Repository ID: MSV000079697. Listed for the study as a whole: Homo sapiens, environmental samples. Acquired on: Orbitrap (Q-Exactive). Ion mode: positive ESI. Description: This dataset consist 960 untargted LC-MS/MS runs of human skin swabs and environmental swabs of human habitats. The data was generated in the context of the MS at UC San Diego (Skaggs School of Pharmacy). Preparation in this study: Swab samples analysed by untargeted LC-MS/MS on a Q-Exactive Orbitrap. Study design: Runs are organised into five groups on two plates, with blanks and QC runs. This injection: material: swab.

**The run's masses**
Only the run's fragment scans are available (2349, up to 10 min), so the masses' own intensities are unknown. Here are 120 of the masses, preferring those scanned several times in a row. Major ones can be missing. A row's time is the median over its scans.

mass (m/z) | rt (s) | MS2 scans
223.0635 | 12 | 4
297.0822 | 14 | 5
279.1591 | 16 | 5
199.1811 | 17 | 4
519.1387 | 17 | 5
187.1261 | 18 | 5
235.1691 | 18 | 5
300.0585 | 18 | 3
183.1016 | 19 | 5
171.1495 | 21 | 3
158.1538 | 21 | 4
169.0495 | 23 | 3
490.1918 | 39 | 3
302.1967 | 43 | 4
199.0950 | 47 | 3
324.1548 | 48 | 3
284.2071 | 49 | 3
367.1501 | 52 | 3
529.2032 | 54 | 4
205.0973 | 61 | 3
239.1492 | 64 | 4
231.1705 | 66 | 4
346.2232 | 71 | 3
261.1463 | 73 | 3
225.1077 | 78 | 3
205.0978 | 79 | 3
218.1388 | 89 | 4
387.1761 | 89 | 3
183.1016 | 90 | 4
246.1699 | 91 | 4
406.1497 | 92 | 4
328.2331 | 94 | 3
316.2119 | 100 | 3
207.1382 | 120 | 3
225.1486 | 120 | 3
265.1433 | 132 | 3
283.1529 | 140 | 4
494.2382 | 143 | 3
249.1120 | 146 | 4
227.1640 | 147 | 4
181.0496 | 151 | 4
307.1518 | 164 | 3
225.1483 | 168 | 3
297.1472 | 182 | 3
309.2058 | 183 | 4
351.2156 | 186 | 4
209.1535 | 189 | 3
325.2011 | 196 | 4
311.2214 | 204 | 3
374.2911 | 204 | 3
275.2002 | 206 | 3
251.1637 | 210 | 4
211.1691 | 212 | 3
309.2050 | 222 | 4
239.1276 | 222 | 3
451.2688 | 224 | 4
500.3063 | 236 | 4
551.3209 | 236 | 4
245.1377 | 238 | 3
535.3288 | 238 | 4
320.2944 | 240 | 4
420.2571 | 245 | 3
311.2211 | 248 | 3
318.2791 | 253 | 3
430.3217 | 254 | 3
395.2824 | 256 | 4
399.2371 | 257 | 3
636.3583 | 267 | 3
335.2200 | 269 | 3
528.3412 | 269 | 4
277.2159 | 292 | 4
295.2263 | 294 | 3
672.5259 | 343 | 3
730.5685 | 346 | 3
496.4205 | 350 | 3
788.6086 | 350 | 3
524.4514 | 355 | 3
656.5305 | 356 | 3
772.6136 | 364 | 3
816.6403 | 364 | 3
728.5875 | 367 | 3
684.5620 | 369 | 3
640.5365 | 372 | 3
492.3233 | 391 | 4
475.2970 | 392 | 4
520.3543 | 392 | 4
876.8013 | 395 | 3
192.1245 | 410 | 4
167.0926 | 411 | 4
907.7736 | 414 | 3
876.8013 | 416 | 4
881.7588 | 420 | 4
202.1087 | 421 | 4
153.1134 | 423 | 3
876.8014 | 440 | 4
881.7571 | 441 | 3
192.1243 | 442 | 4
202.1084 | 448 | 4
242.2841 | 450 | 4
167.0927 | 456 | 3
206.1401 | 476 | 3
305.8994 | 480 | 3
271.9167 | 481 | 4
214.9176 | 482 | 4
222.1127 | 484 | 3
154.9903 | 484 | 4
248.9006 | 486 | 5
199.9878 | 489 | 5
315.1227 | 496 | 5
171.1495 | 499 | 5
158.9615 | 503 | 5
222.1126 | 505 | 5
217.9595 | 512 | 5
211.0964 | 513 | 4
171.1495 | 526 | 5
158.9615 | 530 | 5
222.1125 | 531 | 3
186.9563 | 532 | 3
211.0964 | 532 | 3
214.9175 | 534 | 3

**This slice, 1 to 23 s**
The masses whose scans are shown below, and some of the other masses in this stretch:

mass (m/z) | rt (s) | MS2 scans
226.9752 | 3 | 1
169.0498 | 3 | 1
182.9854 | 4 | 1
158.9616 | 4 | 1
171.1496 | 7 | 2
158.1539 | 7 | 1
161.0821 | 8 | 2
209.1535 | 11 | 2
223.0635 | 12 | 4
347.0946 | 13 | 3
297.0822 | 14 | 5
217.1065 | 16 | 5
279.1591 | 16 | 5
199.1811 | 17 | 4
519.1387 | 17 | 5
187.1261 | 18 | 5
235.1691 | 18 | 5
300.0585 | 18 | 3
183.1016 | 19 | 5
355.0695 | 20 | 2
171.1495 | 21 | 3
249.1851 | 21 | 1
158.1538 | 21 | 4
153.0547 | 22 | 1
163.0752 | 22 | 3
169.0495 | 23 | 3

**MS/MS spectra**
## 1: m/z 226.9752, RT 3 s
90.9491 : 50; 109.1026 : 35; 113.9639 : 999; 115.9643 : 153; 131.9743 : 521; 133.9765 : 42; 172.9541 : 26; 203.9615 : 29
Likely inorganic or metal-containing ion. This scan alone may not settle the call. Estimated probability 0.78.

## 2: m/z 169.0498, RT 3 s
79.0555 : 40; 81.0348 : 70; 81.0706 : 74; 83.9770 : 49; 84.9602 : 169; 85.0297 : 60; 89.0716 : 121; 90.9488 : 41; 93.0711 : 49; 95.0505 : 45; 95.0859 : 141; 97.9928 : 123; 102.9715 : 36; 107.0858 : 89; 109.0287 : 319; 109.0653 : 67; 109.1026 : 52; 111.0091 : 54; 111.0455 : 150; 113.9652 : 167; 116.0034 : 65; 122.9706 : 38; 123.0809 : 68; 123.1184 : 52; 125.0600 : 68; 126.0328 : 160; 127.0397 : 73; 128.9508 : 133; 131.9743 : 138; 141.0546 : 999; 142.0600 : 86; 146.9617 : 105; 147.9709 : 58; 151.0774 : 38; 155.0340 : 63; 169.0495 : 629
Ion C8H9O4+, likely [M+H]+ of C8H8O4; structure open.

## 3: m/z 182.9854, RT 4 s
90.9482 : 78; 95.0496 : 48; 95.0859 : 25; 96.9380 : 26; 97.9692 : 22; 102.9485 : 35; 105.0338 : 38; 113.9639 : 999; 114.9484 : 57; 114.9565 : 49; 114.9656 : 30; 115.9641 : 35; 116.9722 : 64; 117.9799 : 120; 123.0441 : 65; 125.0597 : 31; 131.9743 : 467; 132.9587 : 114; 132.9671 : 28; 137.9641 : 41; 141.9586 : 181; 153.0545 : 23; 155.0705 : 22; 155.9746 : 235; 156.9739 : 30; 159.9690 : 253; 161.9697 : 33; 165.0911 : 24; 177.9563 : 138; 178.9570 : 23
Probably not a sample metabolite as such: iron adduct ion, FeC5H7N2O2+. Estimated probability 0.91.

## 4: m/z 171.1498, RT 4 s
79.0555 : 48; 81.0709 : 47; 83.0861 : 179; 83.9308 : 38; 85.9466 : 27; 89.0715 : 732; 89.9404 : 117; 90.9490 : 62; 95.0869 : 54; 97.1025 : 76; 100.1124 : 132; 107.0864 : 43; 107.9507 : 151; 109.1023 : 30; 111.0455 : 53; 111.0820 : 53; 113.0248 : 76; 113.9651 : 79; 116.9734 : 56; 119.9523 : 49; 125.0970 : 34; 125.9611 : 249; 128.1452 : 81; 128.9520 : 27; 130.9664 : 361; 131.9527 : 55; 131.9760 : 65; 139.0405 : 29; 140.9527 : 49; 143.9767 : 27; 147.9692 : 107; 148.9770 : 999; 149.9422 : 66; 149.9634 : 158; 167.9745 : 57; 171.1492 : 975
Composition C9H19N2O+; not identified further. This scan alone may not settle the call. Much of the strong signal is not assigned to this ion.

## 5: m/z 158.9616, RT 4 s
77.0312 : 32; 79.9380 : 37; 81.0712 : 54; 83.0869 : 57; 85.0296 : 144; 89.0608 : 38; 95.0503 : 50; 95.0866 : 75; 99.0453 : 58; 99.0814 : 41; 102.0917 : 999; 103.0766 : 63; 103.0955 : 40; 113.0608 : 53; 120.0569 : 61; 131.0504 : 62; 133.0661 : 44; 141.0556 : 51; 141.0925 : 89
Likely salt cluster ion. This scan alone may not settle the call. Estimated probability 0.74.

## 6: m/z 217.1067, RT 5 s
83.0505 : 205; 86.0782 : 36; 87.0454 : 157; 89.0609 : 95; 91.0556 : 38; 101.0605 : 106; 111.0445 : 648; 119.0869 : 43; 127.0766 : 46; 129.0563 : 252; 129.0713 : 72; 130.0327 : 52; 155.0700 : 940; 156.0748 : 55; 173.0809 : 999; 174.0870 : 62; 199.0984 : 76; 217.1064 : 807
Tentative composition C9H14N4NaO+. This spectrum alone may not be enough to confirm it.

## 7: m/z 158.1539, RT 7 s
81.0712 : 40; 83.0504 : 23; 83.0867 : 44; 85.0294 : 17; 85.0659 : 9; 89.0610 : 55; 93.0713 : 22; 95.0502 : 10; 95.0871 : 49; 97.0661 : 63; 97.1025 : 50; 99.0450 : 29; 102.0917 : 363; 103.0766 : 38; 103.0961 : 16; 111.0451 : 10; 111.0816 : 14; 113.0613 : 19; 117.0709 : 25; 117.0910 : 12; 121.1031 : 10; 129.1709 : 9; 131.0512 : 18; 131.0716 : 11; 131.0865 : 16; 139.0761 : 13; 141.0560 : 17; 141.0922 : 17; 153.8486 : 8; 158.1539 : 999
Ion C9H20NO+, likely [M+H]+ of C9H19NO; structure open. Estimated probability 0.85.
Peaks: m/z 158.1539 C9H20NO+ precursor | m/z 102.0917 C5H12NO+ (loss of C4H8)

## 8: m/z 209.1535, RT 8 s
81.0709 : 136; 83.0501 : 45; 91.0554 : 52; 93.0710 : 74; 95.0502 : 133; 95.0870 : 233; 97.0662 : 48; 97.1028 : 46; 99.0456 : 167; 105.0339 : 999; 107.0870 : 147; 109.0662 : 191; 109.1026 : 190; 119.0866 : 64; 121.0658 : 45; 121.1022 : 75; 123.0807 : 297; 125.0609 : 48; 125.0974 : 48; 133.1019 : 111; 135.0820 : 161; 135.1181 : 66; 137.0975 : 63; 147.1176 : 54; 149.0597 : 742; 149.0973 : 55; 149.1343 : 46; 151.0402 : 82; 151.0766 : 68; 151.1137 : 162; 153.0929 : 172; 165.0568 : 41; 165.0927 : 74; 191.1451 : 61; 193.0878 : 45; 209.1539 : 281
Composition C13H21O2+; not identified further. This scan alone may not settle the call.

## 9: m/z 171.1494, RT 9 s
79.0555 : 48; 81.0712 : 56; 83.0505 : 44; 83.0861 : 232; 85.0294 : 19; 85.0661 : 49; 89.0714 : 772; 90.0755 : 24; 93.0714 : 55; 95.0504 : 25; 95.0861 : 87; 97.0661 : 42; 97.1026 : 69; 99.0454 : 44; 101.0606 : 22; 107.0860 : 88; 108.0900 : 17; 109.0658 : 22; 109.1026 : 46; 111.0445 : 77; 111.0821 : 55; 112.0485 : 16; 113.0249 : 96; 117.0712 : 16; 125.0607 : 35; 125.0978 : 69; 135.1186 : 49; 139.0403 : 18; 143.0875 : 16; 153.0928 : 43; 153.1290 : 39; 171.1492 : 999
Ion C9H19N2O+, likely [M+H]+ of C9H18N2O; structure open. Estimated probability 0.88.
Ranked candidates for C9H18N2O [M+H]+: 3-Cyclohexyl-1,1-dimethylurea, CN(C)C(=O)NC1CCCCC1 24% | 1-Cyclohexyl-3-ethylurea, CCNC(=O)NC1CCCCC1 5% | other 71%
Peaks: m/z 171.1492 C9H19N2O+ precursor | m/z 107.0860 C8H11+ | m/z 95.0861 C7H11+ (loss of C2H8N2O) | m/z 89.0714 C3H9N2O+ (loss of C6H10) | m/z 83.0861 C6H11+ (loss of C3H8N2O)

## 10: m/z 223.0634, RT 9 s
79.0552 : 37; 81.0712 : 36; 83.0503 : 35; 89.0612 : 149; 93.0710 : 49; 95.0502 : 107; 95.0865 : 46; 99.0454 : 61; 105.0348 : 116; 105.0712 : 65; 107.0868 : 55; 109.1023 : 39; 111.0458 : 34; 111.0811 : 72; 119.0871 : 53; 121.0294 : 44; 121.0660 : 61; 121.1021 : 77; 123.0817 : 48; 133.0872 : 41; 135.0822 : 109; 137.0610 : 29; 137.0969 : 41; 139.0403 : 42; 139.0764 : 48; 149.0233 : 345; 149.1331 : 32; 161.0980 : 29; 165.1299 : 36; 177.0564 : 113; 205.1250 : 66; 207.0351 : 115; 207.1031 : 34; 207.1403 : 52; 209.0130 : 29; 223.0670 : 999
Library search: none. No confident formula. By mass alone: 111.0811 C7H11O+.

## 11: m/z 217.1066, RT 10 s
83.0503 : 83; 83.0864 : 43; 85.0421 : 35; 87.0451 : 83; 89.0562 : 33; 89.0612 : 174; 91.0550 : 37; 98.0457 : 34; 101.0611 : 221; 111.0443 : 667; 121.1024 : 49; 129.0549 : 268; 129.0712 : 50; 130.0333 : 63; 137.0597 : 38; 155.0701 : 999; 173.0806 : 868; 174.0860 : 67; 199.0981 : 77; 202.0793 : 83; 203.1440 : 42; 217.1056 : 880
Tentative composition C9H14N4NaO+. This spectrum alone may not be enough to confirm it.

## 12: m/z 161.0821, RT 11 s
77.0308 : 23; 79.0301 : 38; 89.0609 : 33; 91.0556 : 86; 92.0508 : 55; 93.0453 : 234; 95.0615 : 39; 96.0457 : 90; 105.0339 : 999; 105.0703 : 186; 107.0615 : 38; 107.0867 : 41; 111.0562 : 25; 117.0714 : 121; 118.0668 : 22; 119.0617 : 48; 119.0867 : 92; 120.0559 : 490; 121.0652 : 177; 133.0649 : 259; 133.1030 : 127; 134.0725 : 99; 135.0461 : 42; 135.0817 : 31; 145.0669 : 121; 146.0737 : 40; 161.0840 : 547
Tentative composition C8H9N4+. This scan alone may not settle the call.

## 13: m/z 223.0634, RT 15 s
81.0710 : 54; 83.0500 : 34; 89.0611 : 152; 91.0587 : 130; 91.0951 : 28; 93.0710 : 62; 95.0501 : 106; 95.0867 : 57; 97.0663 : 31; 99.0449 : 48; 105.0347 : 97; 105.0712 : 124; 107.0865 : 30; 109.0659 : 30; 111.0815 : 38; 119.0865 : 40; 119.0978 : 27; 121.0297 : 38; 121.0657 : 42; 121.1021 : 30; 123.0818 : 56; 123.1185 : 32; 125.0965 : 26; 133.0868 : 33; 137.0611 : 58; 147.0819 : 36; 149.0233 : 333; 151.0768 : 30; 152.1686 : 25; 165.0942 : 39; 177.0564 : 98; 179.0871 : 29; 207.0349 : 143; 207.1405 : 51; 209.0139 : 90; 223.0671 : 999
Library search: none. No confident formula. By mass alone: 133.0868 C6H13O3+, 125.0965 C8H13O+, 121.0657 C8H9O+, 99.0449 C5H7O2+.

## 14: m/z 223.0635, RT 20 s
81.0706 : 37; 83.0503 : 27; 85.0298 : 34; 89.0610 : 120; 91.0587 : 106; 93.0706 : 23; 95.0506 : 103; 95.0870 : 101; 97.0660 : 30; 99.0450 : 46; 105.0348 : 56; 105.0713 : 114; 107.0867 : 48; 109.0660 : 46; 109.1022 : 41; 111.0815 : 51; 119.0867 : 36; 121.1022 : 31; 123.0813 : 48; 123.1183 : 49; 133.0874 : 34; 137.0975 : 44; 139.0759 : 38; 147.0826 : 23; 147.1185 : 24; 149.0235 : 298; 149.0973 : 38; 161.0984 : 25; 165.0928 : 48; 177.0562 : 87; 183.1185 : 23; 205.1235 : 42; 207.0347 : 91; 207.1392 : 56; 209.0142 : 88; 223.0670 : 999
Likely inorganic or metal-containing ion. This scan alone may not settle the call. Estimated probability 0.78.

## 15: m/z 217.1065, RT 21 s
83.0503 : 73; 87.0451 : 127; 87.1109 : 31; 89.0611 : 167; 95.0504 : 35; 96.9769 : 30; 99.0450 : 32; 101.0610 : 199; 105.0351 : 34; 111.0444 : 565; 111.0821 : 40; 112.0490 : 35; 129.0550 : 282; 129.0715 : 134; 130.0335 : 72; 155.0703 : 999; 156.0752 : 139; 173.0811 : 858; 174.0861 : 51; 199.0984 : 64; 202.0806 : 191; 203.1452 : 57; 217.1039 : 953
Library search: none. Formula candidates: C10H17O5+ 0.88. Top candidate: [M+H]+ of C10H16O5. Under C10H17O5+: peaks explained: 173.0811 C8H13O4+, 155.0703 C8H11O3+, 129.0550 C6H9O3+, 111.0444 C6H7O2+, 87.0451 C4H7O2+.

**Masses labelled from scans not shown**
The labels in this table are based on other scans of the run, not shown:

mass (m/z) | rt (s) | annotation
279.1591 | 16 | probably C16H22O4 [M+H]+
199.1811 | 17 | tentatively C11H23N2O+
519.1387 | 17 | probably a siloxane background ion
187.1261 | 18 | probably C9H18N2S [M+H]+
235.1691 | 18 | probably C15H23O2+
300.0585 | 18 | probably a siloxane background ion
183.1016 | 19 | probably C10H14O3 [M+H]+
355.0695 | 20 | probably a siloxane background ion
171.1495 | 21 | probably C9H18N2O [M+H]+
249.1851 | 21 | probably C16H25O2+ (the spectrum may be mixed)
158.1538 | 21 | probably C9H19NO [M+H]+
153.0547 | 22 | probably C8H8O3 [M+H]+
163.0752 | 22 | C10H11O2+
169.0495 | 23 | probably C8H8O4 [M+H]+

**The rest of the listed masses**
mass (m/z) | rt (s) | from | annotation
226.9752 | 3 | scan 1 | probably an inorganic or metal-containing ion
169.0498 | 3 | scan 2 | probably C8H8O4 [M+H]+
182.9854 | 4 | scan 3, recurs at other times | probably an iron adduct ion (perhaps background, or a peak's tail)
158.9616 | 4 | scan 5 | probably a salt cluster ion
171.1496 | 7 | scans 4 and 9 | probably C9H18N2O [M+H]+
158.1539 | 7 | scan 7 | probably C9H19NO [M+H]+
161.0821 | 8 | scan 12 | tentatively C8H9N4+
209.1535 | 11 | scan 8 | probably C13H21O2+
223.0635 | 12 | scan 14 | probably an inorganic or metal-containing ion
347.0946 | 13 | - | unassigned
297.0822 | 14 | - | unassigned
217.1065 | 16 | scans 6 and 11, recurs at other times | tentatively C9H14N4NaO+ (perhaps background, or a peak's tail)